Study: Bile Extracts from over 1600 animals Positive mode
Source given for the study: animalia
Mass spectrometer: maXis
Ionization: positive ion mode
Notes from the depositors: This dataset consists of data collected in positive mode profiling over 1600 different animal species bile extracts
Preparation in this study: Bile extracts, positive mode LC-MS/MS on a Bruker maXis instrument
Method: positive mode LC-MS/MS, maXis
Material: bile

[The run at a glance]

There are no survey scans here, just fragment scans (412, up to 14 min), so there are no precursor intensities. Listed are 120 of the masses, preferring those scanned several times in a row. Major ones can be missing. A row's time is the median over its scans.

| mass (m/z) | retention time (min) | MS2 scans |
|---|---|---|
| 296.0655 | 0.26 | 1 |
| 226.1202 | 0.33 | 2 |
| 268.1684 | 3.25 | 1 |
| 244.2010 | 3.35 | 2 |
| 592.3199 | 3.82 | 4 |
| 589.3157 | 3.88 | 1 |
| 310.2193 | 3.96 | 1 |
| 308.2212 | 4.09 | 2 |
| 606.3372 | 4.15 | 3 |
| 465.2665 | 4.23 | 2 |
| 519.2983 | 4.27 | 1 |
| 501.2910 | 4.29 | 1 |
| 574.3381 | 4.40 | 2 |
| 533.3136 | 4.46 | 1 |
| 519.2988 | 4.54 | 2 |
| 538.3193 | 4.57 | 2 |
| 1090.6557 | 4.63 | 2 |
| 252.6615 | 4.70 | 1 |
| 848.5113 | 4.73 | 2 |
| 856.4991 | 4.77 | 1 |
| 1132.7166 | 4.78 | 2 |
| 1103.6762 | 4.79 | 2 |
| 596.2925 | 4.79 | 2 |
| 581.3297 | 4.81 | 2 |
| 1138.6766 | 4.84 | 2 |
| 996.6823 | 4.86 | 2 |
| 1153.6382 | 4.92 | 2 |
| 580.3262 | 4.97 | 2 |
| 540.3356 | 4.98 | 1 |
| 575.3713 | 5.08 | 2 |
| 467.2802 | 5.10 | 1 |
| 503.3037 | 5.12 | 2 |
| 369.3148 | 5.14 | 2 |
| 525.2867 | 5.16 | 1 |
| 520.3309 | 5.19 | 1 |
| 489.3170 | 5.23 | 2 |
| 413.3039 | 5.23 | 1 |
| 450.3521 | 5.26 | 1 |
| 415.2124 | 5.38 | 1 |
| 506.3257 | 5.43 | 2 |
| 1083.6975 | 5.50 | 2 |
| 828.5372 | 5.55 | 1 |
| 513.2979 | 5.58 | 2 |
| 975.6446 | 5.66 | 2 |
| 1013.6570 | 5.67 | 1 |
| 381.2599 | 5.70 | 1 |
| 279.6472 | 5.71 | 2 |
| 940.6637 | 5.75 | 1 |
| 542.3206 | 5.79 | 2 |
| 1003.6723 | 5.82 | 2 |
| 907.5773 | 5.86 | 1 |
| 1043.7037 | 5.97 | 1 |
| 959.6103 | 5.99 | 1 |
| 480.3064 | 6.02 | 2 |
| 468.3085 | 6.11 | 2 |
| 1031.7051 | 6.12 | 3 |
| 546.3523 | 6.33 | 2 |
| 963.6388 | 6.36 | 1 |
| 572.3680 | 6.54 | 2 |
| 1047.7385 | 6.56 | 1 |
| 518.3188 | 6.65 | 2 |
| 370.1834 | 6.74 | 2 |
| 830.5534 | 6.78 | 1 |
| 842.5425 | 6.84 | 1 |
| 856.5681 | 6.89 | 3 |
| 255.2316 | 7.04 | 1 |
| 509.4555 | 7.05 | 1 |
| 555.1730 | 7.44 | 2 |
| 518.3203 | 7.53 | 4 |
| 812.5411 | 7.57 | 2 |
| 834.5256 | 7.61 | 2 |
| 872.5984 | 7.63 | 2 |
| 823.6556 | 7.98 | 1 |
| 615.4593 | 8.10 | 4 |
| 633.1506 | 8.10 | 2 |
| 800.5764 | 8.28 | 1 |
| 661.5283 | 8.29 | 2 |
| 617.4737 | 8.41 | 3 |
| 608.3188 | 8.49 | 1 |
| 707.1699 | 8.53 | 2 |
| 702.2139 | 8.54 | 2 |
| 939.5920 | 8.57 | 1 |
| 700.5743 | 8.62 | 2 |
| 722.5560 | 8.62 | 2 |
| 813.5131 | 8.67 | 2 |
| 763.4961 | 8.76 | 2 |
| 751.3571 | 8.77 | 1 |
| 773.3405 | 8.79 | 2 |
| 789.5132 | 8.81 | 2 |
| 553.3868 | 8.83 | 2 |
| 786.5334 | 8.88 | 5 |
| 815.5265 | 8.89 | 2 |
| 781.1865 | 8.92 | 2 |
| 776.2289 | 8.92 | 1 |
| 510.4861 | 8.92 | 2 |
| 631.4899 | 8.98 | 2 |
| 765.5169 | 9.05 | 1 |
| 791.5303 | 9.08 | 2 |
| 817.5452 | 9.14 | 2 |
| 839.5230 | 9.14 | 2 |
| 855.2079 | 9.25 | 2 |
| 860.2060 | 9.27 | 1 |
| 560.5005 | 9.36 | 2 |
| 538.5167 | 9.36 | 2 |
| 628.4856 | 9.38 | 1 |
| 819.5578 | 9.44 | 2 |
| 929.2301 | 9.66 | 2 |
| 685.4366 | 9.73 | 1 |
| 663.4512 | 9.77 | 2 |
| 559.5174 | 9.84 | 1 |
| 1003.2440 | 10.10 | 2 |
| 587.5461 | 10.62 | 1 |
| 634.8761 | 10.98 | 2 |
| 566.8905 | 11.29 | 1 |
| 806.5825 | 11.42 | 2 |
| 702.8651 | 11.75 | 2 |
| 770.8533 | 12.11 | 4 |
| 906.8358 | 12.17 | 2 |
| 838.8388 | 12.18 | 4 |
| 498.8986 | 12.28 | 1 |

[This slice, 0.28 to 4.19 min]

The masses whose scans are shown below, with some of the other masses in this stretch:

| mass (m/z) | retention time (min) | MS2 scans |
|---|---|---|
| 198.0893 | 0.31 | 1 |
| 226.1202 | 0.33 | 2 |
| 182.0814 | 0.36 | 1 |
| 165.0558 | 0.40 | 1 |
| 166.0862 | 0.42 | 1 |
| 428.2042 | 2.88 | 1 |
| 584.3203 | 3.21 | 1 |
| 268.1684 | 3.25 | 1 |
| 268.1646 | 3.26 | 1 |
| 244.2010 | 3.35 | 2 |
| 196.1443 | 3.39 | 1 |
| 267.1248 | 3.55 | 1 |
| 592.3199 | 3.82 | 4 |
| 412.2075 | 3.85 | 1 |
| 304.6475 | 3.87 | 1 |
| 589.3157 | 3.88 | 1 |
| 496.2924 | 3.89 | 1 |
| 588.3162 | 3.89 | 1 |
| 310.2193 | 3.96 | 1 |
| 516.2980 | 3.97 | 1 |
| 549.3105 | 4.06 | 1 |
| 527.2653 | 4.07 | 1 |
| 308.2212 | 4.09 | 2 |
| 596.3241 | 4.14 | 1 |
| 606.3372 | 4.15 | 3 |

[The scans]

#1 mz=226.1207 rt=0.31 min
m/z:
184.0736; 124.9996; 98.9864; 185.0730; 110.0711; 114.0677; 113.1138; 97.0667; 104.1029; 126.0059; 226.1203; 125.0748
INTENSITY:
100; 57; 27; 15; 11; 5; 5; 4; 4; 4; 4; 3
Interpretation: Composition C8H21NO4P+; not identified further.
Assigned peaks: 226.1203 = precursor; 124.9996 = C2H6O4P+

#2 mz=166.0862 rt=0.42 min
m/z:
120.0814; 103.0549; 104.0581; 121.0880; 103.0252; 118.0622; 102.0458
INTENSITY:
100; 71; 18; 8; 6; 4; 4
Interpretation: Best structure, with high confidence: Phenylalanine, NC(Cc1ccccc1)C(=O)O (C9H11NO2, [M+H]+). Likely class: Carboxylic acids and derivatives.
Assigned peaks: 120.0814 = C8H10N+ phenylalanine immonium; 103.0549 = C8H7+ (CH5NO2 lost)
Structure candidates for C9H11NO2 [M+H]+, most likely first: Phenylalanine, NC(Cc1ccccc1)C(=O)O, p=0.92; not listed, p=0.08

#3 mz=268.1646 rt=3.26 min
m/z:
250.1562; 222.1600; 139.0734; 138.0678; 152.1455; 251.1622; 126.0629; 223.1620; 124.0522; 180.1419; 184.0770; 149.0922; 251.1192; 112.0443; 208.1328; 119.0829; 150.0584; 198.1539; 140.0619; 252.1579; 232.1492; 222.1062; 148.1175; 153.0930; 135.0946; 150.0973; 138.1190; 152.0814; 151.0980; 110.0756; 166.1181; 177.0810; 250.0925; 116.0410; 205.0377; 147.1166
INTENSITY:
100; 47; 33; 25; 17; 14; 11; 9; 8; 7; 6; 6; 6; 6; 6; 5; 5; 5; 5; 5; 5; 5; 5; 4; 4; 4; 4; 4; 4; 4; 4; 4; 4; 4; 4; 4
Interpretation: C13H22N3O3+; most likely C13H21N3O3 as [M+H]+. No structure assigned. Likely class: Carboxylic acids and derivatives.
Assigned peaks: 250.1562 = C13H20N3O2+ (H2O lost); 222.1600 = C12H20N3O+ (CH2O2 lost); 208.1328 = C12H18NO2+ (CH4N2O lost); 152.0814 = C7H10N3O+; 149.0922 = C5H13N2O3+

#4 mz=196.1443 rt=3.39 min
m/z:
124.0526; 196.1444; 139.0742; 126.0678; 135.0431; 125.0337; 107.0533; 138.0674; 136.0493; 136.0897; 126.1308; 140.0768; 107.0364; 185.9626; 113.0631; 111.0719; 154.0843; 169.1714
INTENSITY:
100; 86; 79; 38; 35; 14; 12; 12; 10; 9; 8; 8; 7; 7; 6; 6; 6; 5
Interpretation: Ion formula probably C10H18N3O+. This scan alone may not settle the call. Much of the strong signal is not assigned to this ion.

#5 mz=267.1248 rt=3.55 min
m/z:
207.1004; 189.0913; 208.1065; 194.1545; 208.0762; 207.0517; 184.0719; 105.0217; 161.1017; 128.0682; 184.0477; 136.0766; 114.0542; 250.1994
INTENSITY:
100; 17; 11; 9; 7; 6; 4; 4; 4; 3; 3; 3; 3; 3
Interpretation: Ion formula probably C14H19O5+. This scan alone may not settle the call.
Assigned peaks: 207.1004 = C12H15O3+ (C2H4O2 lost); 189.0913 = C12H13O2+ (C2H6O3 lost)

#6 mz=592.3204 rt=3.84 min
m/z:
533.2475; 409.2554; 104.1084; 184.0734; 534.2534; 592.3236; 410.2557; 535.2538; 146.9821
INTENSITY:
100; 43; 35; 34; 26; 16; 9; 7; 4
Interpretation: Tentatively the lipid LPC 18:1;O3 (C26H52NO10P, [M+Na]+). Another ion of the same compound would help confirm this.
Assigned peaks: 592.3236 = precursor; 533.2475 = C23H43NaO10P+ (C3H9N lost); 104.1084 = C5H14NO+

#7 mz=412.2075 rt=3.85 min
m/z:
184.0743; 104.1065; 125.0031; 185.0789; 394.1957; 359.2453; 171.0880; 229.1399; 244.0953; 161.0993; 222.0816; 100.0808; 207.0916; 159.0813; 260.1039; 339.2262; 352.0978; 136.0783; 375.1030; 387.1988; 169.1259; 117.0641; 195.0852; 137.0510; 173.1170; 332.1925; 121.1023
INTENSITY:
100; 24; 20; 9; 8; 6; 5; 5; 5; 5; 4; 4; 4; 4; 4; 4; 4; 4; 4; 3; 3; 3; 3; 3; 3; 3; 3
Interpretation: Composition C17H35NO8P+; not identified further.
Assigned peaks: 394.1957 = C17H33NO7P+ (H2O lost); 244.0953 = C7H19NO6P+; 159.0813 = C11H11O+; 104.1065 = C5H14NO+

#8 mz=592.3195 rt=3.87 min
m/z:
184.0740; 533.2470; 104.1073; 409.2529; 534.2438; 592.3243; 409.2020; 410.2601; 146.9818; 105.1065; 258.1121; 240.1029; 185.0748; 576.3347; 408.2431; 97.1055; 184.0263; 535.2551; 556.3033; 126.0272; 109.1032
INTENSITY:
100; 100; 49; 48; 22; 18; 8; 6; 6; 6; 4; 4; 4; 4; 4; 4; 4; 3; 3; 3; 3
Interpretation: Ion formula probably C26H52NNaO10P+. Likely class: Glycerophospholipids. Another ion of the same compound would help confirm this.
Assigned peaks: 592.3243 = precursor; 534.2438 = C22H42NNaO10P+ (C4H10 lost); 533.2470 = C23H43NaO10P+ (C3H9N lost); 240.1029 = C15H14NO2+; 146.9818 = C2H5NaO4P+; 104.1073 = C5H14NO+

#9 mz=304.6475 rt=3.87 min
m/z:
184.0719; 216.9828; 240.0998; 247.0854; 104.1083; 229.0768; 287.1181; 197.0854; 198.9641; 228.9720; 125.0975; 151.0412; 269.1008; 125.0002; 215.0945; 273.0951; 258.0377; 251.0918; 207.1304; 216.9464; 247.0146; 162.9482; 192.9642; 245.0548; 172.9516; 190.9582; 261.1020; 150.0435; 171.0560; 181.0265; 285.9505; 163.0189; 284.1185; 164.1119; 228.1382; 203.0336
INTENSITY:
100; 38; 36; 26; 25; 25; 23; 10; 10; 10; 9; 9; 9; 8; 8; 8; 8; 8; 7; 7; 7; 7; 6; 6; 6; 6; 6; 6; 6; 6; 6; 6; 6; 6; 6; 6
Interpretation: Low-mass fragments fit 104.1083 C5H14NO+. Often a marker: 104.1083 (choline); isomers are possible.

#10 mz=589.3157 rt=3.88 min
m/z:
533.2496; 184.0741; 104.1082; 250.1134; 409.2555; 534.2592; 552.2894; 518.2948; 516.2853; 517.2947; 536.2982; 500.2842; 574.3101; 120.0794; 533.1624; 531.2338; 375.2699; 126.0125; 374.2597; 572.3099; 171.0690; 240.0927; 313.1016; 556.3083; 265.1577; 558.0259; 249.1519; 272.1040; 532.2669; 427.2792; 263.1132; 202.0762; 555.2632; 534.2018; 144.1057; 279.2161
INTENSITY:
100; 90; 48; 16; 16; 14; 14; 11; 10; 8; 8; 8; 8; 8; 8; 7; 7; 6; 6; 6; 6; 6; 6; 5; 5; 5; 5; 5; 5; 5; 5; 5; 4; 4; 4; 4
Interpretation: Losses from the precursor: C6H12O6 to 409.2555. Low-mass fragments fit 104.1082 C5H14NO+. Often a marker: 104.1082 (choline); isomers are possible.

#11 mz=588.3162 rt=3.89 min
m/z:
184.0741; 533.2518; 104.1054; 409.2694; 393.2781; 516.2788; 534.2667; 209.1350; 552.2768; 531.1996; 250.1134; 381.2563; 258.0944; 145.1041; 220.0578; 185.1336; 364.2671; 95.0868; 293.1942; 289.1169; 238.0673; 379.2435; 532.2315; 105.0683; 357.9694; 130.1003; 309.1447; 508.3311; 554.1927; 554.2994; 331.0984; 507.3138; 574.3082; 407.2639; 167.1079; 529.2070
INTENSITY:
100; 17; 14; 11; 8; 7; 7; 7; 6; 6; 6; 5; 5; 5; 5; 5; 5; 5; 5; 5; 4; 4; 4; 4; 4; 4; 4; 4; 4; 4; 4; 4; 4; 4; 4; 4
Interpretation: Low-mass fragments fit 104.1054 C5H14NO+. Tentative formulas, best first: C27H51NNaO9S+ 0.08.

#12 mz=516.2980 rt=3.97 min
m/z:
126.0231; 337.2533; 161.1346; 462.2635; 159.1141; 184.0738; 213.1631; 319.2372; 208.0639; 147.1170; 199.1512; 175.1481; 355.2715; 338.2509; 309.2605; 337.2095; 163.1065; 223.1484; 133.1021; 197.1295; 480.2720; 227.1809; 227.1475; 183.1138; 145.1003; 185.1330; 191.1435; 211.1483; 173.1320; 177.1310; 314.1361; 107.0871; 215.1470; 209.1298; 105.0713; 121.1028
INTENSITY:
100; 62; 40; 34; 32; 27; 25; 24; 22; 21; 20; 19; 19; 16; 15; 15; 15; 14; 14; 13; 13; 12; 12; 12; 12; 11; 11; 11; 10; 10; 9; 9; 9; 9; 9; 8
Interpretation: C26H46NO7S+; most likely C26H45NO7S as [M+H]+. No structure assigned. Likely class: Steroids and steroid derivatives.
Assigned peaks: 309.2605 = C20H37S+; 227.1475 = C13H23OS+; 223.1484 = C17H19+; 215.1470 = C12H23OS+; 213.1631 = C16H21+; 211.1483 = C16H19+; 208.0639 = C7H14NO4S+; 199.1512 = C12H23S+; 191.1435 = C13H19O+; 185.1330 = C14H17+; 177.1310 = C9H21OS+; 175.1481 = C13H19+; 173.1320 = C13H17+; 161.1346 = C9H21S+; 147.1170 = C11H15+; 145.1003 = C11H13+; 133.1021 = C10H13+; 126.0231 = C2H8NO3S+; 105.0713 = C8H9+

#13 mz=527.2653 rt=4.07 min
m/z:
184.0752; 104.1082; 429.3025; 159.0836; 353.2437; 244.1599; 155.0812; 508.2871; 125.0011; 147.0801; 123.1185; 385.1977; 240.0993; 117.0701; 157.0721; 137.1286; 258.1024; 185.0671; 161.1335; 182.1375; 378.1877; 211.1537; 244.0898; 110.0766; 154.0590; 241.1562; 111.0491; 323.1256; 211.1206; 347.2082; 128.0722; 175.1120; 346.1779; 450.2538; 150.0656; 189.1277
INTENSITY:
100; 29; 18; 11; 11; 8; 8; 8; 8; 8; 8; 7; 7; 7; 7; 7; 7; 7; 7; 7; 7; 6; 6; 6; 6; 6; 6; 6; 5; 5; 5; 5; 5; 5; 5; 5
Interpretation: Low-mass fragments fit 117.0701 C9H9+, 104.1082 C5H14NO+. Often a marker: 104.1082 (choline); isomers are possible.

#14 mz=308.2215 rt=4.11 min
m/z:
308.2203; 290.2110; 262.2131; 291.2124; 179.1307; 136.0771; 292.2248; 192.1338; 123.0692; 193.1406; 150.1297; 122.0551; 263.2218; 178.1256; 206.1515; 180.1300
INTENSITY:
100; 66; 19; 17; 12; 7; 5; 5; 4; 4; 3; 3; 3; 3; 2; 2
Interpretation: C18H30NO3+; most likely C18H29NO3 as [M+H]+. No structure assigned. This scan alone may not settle the call.
Assigned peaks: 308.2203 = precursor; 290.2110 = C18H28NO2+ (H2O lost)
Structure candidates for C18H29NO3 [M+H]+, most likely first: O=C(O)CC1(CN2CC3(CCCCC3)CC2=O)CCCCC1, p=0.25; not listed, p=0.75

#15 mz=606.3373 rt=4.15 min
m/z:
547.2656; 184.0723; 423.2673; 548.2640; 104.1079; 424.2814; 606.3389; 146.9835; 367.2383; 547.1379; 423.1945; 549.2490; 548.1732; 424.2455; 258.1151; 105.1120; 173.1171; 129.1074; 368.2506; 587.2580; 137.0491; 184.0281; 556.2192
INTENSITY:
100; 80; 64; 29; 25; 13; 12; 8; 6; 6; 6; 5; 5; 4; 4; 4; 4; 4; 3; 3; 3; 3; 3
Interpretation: Losses from the precursor: C3H9N to 547.2656. Low-mass fragments fit 104.1079 C5H14NO+. Often a marker: 104.1079 (choline); isomers are possible. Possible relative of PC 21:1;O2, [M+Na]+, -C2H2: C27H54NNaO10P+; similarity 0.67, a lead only.

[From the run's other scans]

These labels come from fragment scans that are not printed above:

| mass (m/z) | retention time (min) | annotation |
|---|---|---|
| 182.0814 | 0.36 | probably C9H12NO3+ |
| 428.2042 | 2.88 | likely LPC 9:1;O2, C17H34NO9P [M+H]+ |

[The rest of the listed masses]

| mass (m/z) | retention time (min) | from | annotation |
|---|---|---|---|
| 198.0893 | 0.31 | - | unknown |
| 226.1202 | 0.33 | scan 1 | C8H21NO4P+ |
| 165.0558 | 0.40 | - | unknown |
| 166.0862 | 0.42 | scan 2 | Phenylalanine, C9H11NO2 [M+H]+ |
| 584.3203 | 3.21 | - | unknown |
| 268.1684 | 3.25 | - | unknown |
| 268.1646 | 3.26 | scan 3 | probably C13H21N3O3 [M+H]+ |
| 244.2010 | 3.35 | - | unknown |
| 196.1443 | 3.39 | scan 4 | tentatively C10H18N3O+ (the spectrum may be mixed) |
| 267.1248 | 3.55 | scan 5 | tentatively C14H19O5+ |
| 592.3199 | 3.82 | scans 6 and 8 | tentatively LPC 18:1;O3, C26H52NO10P [M+Na]+ |
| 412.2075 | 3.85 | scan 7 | C17H35NO8P+ |
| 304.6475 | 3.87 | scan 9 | unknown |
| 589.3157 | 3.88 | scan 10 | unknown |
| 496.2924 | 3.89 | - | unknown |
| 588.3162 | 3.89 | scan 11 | unknown |
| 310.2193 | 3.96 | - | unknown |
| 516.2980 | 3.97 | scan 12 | probably C26H45NO7S [M+H]+ |
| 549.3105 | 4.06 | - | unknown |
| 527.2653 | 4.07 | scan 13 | unknown |
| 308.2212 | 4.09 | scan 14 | probably C18H29NO3 [M+H]+ |
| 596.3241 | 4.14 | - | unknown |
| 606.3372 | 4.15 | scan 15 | unknown |